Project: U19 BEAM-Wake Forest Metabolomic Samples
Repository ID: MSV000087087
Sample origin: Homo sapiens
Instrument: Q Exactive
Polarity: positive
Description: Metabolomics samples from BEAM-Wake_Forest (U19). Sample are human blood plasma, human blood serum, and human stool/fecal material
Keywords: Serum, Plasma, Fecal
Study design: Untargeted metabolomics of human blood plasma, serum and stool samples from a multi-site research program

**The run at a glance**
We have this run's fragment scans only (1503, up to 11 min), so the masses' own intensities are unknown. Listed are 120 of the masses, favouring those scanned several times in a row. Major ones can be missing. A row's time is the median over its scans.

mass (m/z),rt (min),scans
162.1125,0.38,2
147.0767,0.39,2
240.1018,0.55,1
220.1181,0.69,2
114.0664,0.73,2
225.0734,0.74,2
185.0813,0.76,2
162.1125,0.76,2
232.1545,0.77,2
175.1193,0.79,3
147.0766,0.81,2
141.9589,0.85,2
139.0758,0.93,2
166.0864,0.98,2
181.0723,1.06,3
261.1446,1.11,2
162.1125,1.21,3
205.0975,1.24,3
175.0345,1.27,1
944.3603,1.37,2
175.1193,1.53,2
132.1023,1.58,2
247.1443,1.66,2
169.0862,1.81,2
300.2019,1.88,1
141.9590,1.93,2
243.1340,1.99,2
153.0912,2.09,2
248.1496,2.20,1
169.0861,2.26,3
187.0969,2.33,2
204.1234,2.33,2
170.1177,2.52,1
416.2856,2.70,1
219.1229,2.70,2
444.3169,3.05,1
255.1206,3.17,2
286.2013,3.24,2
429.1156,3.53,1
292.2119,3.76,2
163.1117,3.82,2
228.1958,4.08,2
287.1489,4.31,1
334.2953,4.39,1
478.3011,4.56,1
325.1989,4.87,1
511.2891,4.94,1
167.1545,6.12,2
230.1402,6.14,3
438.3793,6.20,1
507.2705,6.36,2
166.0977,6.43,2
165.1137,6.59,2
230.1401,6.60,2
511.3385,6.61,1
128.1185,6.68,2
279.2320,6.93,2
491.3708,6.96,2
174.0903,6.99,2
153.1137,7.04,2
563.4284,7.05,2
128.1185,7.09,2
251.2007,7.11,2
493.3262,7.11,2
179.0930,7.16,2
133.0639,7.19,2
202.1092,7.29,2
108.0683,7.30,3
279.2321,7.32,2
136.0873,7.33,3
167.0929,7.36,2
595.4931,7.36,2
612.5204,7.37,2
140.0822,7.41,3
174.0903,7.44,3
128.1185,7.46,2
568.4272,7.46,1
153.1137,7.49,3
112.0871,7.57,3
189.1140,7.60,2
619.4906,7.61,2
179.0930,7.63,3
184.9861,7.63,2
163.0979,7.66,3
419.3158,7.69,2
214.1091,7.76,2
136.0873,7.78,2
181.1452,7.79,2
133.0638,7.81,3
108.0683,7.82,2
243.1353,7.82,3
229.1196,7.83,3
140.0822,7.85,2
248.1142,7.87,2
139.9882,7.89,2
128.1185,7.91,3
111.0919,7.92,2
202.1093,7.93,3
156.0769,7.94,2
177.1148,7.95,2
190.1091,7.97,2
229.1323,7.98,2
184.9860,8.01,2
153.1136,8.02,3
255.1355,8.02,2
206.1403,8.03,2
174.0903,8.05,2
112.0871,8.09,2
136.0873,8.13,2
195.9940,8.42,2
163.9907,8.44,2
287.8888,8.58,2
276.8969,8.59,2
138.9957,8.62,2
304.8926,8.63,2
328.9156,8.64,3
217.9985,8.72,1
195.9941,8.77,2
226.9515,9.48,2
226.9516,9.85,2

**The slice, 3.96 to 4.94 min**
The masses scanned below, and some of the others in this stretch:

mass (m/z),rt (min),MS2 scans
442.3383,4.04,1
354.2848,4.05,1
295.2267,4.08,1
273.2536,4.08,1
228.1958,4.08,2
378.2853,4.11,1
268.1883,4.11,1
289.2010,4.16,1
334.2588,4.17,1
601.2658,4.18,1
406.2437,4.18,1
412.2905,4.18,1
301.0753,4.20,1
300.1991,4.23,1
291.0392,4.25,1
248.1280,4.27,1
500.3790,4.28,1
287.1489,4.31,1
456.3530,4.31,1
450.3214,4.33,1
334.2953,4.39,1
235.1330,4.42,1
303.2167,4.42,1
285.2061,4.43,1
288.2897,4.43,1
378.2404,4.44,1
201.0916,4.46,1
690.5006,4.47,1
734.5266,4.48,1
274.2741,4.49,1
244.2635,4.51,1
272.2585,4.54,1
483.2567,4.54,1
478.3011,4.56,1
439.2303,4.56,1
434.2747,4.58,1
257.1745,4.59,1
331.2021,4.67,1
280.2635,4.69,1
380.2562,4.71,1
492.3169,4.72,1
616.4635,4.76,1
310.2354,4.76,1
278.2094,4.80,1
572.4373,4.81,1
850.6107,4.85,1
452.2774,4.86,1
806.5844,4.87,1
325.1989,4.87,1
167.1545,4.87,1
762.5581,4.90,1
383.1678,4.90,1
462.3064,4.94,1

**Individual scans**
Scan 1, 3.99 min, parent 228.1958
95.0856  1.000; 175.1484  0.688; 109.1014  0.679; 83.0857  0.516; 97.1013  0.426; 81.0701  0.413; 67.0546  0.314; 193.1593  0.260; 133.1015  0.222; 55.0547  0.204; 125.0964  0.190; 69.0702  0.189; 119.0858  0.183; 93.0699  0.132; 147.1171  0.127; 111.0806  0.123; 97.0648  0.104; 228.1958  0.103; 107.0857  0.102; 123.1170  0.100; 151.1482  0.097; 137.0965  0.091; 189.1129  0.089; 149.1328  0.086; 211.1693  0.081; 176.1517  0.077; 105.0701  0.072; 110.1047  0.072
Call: Composition C13H26NO2+; not identified further. (p = 1.00). Class: Fatty Acyls.
Peak assignments: m/z 55.0547 C4H7+ (C9H19NO2 lost) | m/z 67.0546 C5H7+ (C8H19NO2 lost) | m/z 69.0702 C5H9+ (C8H17NO2 lost) | m/z 81.0701 C6H9+ (C7H17NO2 lost) | m/z 83.0857 C6H11+ (C7H15NO2 lost) | m/z 93.0699 C7H9+ | m/z 95.0856 C7H11+ (C6H15NO2 lost) | m/z 97.0648 C6H9O+ (C7H17NO lost) | m/z 97.1013 C7H13+ (C6H13NO2 lost) | m/z 105.0701 C8H9+ | m/z 107.0857 C8H11+ | m/z 109.1014 C8H13+ (C5H13NO2 lost) | m/z 111.0806 C7H11O+ (C6H15NO lost) | m/z 119.0858 C9H11+ | m/z 123.1170 C9H15+ (C4H11NO2 lost) | m/z 125.0964 C8H13O+ (C5H13NO lost) | m/z 133.1015 C10H13+ | m/z 147.1171 C11H15+ | m/z 149.1328 C11H17+ | m/z 151.1482 C11H19+ (C2H7NO2 lost) | m/z 175.1484 C13H19+ (2 H2O + NH3 lost) | m/z 193.1593 C13H21O+ (H2O + NH3 lost) | m/z 211.1693 C13H23O2+ (NH3 lost) | m/z 228.1958 C13H26NO2+ precursor

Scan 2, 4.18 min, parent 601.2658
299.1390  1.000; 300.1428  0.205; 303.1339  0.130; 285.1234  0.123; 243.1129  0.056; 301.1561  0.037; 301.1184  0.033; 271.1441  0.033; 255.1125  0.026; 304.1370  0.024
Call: Composition C33H37N4O7+; not identified further. (p = 0.95). Class: Tetrapyrroles and derivatives.
Peak assignments: m/z 243.1129 C14H15N2O2+ | m/z 285.1234 C16H17N2O3+ | m/z 299.1390 C17H19N2O3+ | m/z 303.1339 C16H19N2O4+

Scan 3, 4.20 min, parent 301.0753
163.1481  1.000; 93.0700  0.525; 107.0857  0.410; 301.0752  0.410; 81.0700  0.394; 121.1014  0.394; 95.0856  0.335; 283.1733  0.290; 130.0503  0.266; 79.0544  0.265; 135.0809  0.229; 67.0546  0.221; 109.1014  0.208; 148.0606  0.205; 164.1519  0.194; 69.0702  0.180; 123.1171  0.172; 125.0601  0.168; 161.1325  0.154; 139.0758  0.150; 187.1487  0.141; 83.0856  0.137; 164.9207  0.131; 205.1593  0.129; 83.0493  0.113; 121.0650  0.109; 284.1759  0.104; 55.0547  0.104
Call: Tentative composition C18H15NaOP+. Another ion of the same compound would help confirm this.

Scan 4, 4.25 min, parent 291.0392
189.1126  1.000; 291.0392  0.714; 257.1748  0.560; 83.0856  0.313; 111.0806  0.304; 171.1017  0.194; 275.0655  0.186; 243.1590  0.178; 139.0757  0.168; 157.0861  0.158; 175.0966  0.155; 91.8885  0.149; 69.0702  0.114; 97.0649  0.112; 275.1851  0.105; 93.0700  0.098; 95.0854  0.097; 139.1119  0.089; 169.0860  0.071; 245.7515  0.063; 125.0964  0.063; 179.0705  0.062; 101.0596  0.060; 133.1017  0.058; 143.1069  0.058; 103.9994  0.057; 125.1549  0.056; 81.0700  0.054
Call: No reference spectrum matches. Formula: undetermined. By mass alone: 139.0757 C8H11O2+, 111.0806 C7H11O+, 101.0596 C5H9O2+, 97.0649 C6H9O+, 83.0856 C6H11+, 81.0700 C6H9+, 69.0702 C5H9+.

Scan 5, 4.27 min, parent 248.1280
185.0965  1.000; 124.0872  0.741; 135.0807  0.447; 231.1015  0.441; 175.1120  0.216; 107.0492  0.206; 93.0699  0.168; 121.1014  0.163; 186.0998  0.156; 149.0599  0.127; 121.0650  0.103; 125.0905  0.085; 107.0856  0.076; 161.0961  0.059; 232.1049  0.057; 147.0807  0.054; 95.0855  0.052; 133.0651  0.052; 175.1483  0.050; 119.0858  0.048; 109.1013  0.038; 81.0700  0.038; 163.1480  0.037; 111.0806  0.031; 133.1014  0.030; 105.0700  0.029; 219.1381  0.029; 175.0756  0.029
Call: Tentative composition C14H18NO3+. (p = 0.84).
Peak assignments: m/z 93.0699 C7H9+ (C7H9NO3 lost) | m/z 95.0855 C7H11+ (C7H7NO3 lost) | m/z 107.0492 C7H7O+ (C7H11NO2 lost) | m/z 107.0856 C8H11+ (C6H7NO3 lost) | m/z 119.0858 C9H11+ (C5H7NO3 lost) | m/z 121.0650 C8H9O+ (C6H9NO2 lost) | m/z 121.1014 C9H13+ (C5H5NO3 lost) | m/z 133.0651 C9H9O+ (C5H9NO2 lost) | m/z 135.0807 C9H11O+ (C5H7NO2 lost) | m/z 147.0807 C10H11O+ (C4H7NO2 lost) | m/z 149.0599 C9H9O2+ (C5H9NO lost) | m/z 161.0961 C11H13O+ (C3H5NO2 lost) | m/z 175.1120 C12H15O+ (C2H3NO2 lost) | m/z 185.0965 C13H13O+ (CH5NO2 lost) | m/z 231.1015 C14H15O3+ (NH3 lost)

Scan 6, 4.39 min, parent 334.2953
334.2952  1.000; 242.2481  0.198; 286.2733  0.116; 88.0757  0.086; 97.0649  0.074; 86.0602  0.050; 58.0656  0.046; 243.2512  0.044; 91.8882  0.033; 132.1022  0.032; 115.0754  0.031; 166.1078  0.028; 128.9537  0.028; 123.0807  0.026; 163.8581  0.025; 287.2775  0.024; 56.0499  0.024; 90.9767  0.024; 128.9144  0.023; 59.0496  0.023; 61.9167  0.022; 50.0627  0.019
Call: Composition C18H40NO4+; not identified further. (p = 0.92).
Peak assignments: m/z 56.0499 C3H6N+ | m/z 58.0656 C3H8N+ | m/z 59.0496 C3H7O+ | m/z 86.0602 C4H8NO+ | m/z 88.0757 C4H10NO+ | m/z 97.0649 C6H9O+ | m/z 115.0754 C6H11O2+ | m/z 123.0807 C8H11O+ | m/z 132.1022 C6H14NO2+ | m/z 166.1078 C6H16NO4+ (C12H24 lost) | m/z 242.2481 C15H32NO+ (C3H8O3 lost) | m/z 334.2952 C18H40NO4+ precursor

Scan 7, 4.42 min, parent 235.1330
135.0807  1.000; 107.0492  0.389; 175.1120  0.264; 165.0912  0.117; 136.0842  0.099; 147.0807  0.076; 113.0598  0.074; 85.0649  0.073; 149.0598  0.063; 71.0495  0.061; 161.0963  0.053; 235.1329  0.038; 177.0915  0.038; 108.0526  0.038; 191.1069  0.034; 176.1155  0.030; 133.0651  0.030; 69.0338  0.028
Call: Composition C14H19O3+; not identified further. (p = 1.00).
Peak assignments: m/z 71.0495 C4H7O+ (C10H12O2 lost) | m/z 85.0649 C5H9O+ (C9H10O2 lost) | m/z 107.0492 C7H7O+ (C7H12O2 lost) | m/z 113.0598 C6H9O2+ (C8H10O lost) | m/z 135.0807 C9H11O+ (C5H8O2 lost) | m/z 147.0807 C10H11O+ (C4H8O2 lost) | m/z 149.0598 C9H9O2+ (C5H10O lost) | m/z 161.0963 C11H13O+ (C3H6O2 lost) | m/z 165.0912 C10H13O2+ (C4H6O lost) | m/z 175.1120 C12H15O+ (C2H4O2 lost) | m/z 235.1329 C14H19O3+ precursor

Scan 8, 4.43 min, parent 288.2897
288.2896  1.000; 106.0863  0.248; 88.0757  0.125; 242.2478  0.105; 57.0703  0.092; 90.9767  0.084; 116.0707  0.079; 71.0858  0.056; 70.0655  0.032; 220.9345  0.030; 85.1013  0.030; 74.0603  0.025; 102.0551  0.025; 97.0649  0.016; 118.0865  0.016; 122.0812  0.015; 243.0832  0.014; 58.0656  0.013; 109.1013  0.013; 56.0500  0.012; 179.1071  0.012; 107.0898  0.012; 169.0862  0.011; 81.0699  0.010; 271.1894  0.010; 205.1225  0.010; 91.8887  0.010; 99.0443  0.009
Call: Composition C17H38NO2+; not identified further. (p = 1.00).
Peak assignments: m/z 57.0703 C4H9+ | m/z 71.0858 C5H11+ | m/z 81.0699 C6H9+ | m/z 85.1013 C6H13+ | m/z 97.0649 C6H9O+ | m/z 109.1013 C8H13+ | m/z 242.2478 C15H32NO+ (C2H6O lost) | m/z 288.2896 C17H38NO2+ precursor

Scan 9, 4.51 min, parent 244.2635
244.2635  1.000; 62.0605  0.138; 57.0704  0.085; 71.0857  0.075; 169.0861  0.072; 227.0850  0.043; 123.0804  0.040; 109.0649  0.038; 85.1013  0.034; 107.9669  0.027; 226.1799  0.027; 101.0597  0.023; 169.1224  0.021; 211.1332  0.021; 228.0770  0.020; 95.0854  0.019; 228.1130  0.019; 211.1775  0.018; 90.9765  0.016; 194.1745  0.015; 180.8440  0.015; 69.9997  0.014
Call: Likely formula C15H33NO ([M+H]+, ion C15H34NO+).

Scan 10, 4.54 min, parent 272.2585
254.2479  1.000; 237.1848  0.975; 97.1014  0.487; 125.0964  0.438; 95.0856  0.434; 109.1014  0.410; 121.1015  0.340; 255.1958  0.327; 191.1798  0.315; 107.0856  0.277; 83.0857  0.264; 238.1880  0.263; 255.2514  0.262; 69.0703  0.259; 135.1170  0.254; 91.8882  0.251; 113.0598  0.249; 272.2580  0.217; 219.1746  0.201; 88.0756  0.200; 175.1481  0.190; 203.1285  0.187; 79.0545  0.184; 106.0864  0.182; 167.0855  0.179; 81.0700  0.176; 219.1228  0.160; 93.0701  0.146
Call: Composition C16H34NO2+; not identified further. (p = 0.93).
Ranked candidates for C16H33NO2 [M+H]+: 16-aminohexadecanoic acid, NCCCCCCCCCCCCCCCC(=O)O: 0.14 | other: 0.86
Peak assignments: m/z 69.0703 C5H9+ | m/z 79.0545 C6H7+ | m/z 81.0700 C6H9+ | m/z 83.0857 C6H11+ (C10H23NO2 lost) | m/z 88.0756 C4H10NO+ (C12H24O lost) | m/z 93.0701 C7H9+ | m/z 95.0856 C7H11+ | m/z 97.1014 C7H13+ (C9H21NO2 lost) | m/z 106.0864 C4H12NO2+ (C12H22 lost) | m/z 107.0856 C8H11+ | m/z 109.1014 C8H13+ | m/z 113.0598 C6H9O2+ | m/z 121.1015 C9H13+ | m/z 125.0964 C8H13O+ | m/z 135.1170 C10H15+ | m/z 191.1798 C14H23+ | m/z 254.2479 C16H32NO+ (H2O lost) | m/z 272.2580 C16H34NO2+ precursor

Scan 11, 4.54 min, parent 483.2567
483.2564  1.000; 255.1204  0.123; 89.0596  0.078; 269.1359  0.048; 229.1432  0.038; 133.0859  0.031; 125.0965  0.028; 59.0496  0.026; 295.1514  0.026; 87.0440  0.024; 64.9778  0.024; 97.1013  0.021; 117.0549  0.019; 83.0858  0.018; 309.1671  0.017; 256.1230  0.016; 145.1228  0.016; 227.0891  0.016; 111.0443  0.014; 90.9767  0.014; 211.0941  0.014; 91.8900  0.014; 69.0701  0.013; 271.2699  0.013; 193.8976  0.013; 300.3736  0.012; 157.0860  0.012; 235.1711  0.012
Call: Likely formula C23H40O9 ([M+Na]+, ion C23H40NaO9+). (p = 0.92).
Peak assignments: m/z 59.0496 C3H7O+ | m/z 69.0701 C5H9+ | m/z 83.0858 C6H11+ | m/z 87.0440 C4H7O2+ | m/z 89.0596 C4H9O2+ | m/z 97.1013 C7H13+ | m/z 111.0443 C6H7O2+ | m/z 117.0549 C5H9O3+ | m/z 125.0965 C8H13O+ | m/z 133.0859 C6H13O3+ | m/z 145.1228 C8H17O2+ | m/z 157.0860 C8H13O3+ | m/z 211.0941 C9H16NaO4+ | m/z 227.0891 C9H16NaO5+ | m/z 229.1432 C12H21O4+ | m/z 255.1204 C11H20NaO5+ | m/z 269.1359 C12H22NaO5+ | m/z 295.1514 C14H24NaO5+ (C9H16O4 lost) | m/z 309.1671 C15H26NaO5+ (C8H14O4 lost) | m/z 483.2564 C23H40NaO9+ precursor

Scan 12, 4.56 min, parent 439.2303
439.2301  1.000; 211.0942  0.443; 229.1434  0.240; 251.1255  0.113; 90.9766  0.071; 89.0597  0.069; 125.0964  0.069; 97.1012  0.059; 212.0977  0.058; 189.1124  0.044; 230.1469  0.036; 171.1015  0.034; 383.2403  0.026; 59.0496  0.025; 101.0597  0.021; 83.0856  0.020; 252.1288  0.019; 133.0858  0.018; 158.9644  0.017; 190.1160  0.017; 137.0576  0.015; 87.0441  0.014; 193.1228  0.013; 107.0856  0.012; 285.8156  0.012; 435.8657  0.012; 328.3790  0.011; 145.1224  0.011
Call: Likely formula C21H36O8 ([M+Na]+, ion C21H36NaO8+). (p = 0.97).
Ranked candidates for C21H36O8 [M+Na]+: 9-[2-(8-carboxyoctanoyloxy)propoxy]-9-oxononanoic acid, CC(COC(=O)CCCCCCCC(=O)O)OC(=O)CCCCCCCC(=O)O: 0.50 | O=C(O)CCCCCCCC(=O)OCCCOC(=O)CCCCCCCC(=O)O (in silico): 0.03 | other: 0.47
Peak assignments: m/z 59.0496 C3H7O+ | m/z 83.0856 C6H11+ | m/z 89.0597 C4H9O2+ | m/z 97.1012 C7H13+ | m/z 101.0597 C5H9O2+ | m/z 125.0964 C8H13O+ | m/z 171.1015 C9H15O3+ | m/z 189.1124 C9H17O4+ | m/z 211.0942 C9H16NaO4+ | m/z 229.1434 C12H21O4+ | m/z 251.1255 C12H20NaO4+ (C9H16O4 lost) | m/z 383.2403 C19H36NaO6+ (C2O2 lost) | m/z 439.2301 C21H36NaO8+ precursor

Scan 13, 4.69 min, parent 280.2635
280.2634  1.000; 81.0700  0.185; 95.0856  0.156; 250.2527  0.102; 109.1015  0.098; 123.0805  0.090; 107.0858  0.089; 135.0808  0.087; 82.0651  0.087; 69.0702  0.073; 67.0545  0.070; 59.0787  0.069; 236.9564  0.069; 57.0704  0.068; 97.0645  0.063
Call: Composition C18H34NO+; not identified further. (p = 0.94).
Peak assignments: m/z 57.0704 C4H9+ | m/z 67.0545 C5H7+ | m/z 69.0702 C5H9+ | m/z 81.0700 C6H9+ (C12H25NO lost) | m/z 82.0651 C5H8N+ (C13H26O lost) | m/z 95.0856 C7H11+ (C11H23NO lost) | m/z 97.0645 C6H9O+ (C12H25N lost) | m/z 107.0858 C8H11+ (C10H23NO lost) | m/z 109.1015 C8H13+ (C10H21NO lost) | m/z 123.0805 C8H11O+ (C10H23N lost) | m/z 135.0808 C9H11O+ | m/z 250.2527 C17H32N+ (CH2O lost) | m/z 280.2634 C18H34NO+ precursor

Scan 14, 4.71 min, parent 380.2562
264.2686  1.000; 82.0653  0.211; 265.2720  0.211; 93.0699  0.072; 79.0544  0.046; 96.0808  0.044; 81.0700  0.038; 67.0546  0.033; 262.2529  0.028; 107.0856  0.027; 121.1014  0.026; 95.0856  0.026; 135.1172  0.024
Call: C18H38NO5P, seen as [M+H]+: SPBP 18:1;O2. Only the carbons, unsaturation and extra oxygens of the chain are known. (sphingoid base phosphate).
Peak assignments: m/z 67.0546 C5H7+ | m/z 79.0544 C6H7+ | m/z 81.0700 C6H9+ | m/z 82.0653 C5H8N+ | m/z 93.0699 C7H9+ | m/z 95.0856 C7H11+ | m/z 96.0808 C6H10N+ | m/z 107.0856 C8H11+ | m/z 121.1014 C9H13+ | m/z 135.1172 C10H15+

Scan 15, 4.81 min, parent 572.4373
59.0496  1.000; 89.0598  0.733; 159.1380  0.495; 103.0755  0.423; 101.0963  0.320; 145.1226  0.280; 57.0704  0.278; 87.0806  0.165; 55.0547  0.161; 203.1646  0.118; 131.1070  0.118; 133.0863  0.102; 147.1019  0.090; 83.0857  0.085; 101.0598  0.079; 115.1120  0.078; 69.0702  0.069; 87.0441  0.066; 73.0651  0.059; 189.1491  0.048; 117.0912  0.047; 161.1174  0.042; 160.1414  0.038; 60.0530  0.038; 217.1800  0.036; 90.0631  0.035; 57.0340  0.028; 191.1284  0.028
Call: Likely formula C28H58O10 ([M+NH4]+, ion C28H62NO10+). (p = 0.97). Class: Organooxygen compounds.
Peak assignments: m/z 55.0547 C4H7+ | m/z 57.0704 C4H9+ | m/z 59.0496 C3H7O+ | m/z 69.0702 C5H9+ | m/z 73.0651 C4H9O+ | m/z 83.0857 C6H11+ | m/z 87.0441 C4H7O2+ | m/z 87.0806 C5H11O+ | m/z 89.0598 C4H9O2+ | m/z 101.0598 C5H9O2+ | m/z 101.0963 C6H13O+ | m/z 103.0755 C5H11O2+ | m/z 115.1120 C7H15O+ | m/z 117.0912 C6H13O2+ | m/z 131.1070 C7H15O2+ | m/z 133.0863 C6H13O3+ | m/z 145.1226 C8H17O2+ | m/z 147.1019 C7H15O3+ | m/z 159.1380 C9H19O2+ | m/z 161.1174 C8H17O3+ | m/z 189.1491 C10H21O3+ | m/z 203.1646 C11H23O3+

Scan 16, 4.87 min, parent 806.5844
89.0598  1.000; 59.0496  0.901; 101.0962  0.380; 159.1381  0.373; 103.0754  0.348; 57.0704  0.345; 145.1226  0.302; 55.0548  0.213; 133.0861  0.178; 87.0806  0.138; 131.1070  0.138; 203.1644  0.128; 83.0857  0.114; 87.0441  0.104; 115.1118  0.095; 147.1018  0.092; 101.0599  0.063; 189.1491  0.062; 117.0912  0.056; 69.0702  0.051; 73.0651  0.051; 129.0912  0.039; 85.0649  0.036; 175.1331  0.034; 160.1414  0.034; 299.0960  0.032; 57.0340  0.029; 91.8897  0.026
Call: Likely formula C39H80O15 ([M+NH4]+, ion C39H84NO15+). (p = 0.79). Class: Organooxygen compounds.
Peak assignments: m/z 55.0548 C4H7+ | m/z 57.0704 C4H9+ | m/z 59.0496 C3H7O+ | m/z 69.0702 C5H9+ | m/z 73.0651 C4H9O+ | m/z 83.0857 C6H11+ | m/z 87.0441 C4H7O2+ | m/z 87.0806 C5H11O+ | m/z 89.0598 C4H9O2+ | m/z 101.0599 C5H9O2+ | m/z 101.0962 C6H13O+ | m/z 103.0754 C5H11O2+ | m/z 115.1118 C7H15O+ | m/z 117.0912 C6H13O2+ | m/z 131.1070 C7H15O2+ | m/z 133.0861 C6H13O3+ | m/z 145.1226 C8H17O2+ | m/z 147.1018 C7H15O3+ | m/z 159.1381 C9H19O2+ | m/z 189.1491 C10H21O3+ | m/z 203.1644 C11H23O3+

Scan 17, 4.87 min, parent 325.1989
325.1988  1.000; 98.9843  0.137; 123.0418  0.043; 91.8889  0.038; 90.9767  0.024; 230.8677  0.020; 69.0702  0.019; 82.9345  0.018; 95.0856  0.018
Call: Likely formula C16H30O5 ([M+Na]+, ion C16H30NaO5+). Another ion of the same compound would help confirm this. (p = 0.92).
Peak assignments: m/z 69.0702 C5H9+ | m/z 95.0856 C7H11+ | m/z 123.0418 C5H8NaO2+ | m/z 325.1988 C16H30NaO5+ precursor

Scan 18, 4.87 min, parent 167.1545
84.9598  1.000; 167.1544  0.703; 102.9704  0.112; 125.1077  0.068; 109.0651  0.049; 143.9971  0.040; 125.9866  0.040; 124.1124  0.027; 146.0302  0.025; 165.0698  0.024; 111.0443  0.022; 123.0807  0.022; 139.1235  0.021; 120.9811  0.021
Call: Tentative composition C10H19N2+. This spectrum alone may not be enough to confirm it. Much of the strong signal is not assigned to this ion.

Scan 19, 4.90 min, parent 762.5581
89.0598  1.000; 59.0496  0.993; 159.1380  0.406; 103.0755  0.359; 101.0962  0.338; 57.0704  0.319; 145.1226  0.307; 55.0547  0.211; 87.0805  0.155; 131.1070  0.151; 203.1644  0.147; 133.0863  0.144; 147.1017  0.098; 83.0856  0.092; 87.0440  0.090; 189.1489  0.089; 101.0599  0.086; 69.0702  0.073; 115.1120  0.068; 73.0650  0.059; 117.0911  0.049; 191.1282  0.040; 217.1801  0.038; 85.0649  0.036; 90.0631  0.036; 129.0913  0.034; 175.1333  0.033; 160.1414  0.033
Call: Tentative composition C37H80NO14+. (p = 0.84). Class: Organooxygen compounds.
Peak assignments: m/z 55.0547 C4H7+ | m/z 57.0704 C4H9+ | m/z 59.0496 C3H7O+ | m/z 69.0702 C5H9+ | m/z 73.0650 C4H9O+ | m/z 83.0856 C6H11+ | m/z 87.0440 C4H7O2+ | m/z 87.0805 C5H11O+ | m/z 89.0598 C4H9O2+ | m/z 101.0599 C5H9O2+ | m/z 101.0962 C6H13O+ | m/z 103.0755 C5H11O2+ | m/z 115.1120 C7H15O+ | m/z 117.0911 C6H13O2+ | m/z 131.1070 C7H15O2+ | m/z 133.0863 C6H13O3+ | m/z 145.1226 C8H17O2+ | m/z 147.1017 C7H15O3+ | m/z 159.1380 C9H19O2+ | m/z 189.1489 C10H21O3+ | m/z 191.1282 C9H19O4+ | m/z 203.1644 C11H23O3+

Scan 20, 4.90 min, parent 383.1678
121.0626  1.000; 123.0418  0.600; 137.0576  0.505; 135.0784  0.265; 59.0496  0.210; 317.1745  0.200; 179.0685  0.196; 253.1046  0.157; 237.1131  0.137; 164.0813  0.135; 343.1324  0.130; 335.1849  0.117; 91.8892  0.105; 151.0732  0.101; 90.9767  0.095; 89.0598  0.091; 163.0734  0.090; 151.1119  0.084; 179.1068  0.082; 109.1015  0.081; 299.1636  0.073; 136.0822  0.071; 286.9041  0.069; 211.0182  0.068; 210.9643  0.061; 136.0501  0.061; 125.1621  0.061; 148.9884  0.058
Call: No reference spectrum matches. Tentative formulas, best first: C17H28NaO8+ 0.26. By mass alone: 151.1119 C10H15O+, 109.1015 C8H13+, 89.0598 C4H9O2+, 59.0496 C3H7O+.

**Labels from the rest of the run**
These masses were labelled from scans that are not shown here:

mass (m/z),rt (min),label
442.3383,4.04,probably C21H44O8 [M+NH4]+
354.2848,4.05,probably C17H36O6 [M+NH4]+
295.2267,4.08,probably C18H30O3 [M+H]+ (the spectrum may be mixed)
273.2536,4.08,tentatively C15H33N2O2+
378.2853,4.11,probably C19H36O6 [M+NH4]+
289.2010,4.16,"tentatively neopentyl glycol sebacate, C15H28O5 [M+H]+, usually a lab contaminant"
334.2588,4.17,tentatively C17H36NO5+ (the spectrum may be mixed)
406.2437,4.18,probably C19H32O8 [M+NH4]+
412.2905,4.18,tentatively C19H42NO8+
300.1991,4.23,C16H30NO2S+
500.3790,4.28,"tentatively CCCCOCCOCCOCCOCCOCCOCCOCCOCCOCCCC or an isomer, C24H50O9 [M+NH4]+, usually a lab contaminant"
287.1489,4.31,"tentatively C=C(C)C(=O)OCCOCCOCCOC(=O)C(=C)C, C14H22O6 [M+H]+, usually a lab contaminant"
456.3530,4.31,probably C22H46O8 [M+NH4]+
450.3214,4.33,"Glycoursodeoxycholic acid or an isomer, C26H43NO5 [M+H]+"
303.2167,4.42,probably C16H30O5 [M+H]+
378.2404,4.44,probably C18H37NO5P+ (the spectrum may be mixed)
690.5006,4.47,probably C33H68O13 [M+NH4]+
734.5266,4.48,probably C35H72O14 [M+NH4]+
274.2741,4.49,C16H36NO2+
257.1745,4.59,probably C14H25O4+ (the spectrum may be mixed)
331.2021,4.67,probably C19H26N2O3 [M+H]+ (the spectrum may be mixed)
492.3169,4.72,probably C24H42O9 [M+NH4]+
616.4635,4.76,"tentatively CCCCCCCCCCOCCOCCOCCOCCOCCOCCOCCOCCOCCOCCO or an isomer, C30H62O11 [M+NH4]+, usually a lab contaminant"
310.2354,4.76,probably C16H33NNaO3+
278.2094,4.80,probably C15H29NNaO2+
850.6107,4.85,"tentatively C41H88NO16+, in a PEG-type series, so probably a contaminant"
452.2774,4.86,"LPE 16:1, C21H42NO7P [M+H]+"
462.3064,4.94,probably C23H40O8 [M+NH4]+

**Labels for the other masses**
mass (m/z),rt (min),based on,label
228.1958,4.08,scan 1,C13H26NO2+
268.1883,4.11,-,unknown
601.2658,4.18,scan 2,C33H37N4O7+
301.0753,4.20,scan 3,tentatively C18H15NaOP+
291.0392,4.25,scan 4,unknown
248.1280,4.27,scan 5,tentatively C14H18NO3+
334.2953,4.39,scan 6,C18H40NO4+
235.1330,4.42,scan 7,C14H19O3+
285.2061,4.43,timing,probably [M+H-H2O]+ of the molecule that gives 303.2167 (C16H30O5)
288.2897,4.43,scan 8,C17H38NO2+
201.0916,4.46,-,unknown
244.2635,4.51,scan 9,probably C15H33NO [M+H]+
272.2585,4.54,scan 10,C16H34NO2+
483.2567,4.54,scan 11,probably C23H40O9 [M+Na]+
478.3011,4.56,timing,probably [M+NH4]+ of the molecule that gives 483.2567 (C23H40O9)
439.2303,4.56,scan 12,probably C21H36O8 [M+Na]+
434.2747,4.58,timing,probably [M+NH4]+ of the molecule that gives 439.2303 (C21H36O8)
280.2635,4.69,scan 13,C18H34NO+
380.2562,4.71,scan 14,"putatively SPBP 18:1;O2, C18H38NO5P [M+H]+"
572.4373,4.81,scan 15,probably C28H58O10 [M+NH4]+
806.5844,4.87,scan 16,"probably C39H80O15 [M+NH4]+, in a PEG-type series, so probably a contaminant"
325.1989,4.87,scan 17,probably C16H30O5 [M+Na]+
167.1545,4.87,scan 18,tentatively C10H19N2+ (the spectrum may be mixed)
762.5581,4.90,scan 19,"tentatively C37H80NO14+, in a PEG-type series, so probably a contaminant"
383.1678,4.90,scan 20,unknown

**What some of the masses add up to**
- At 4.42 min, 2 masses probably come from one molecule, C16H30O5: 303.2167 [M+H]+ and 285.2061 [M+H-H2O]+.
- At 4.54 min, 2 masses probably come from one molecule, C23H40O9: 483.2567 [M+Na]+ and 478.3011 [M+NH4]+.
- At 4.56 min, 2 masses probably come from one molecule, C21H36O8: 439.2303 [M+Na]+ and 434.2747 [M+NH4]+.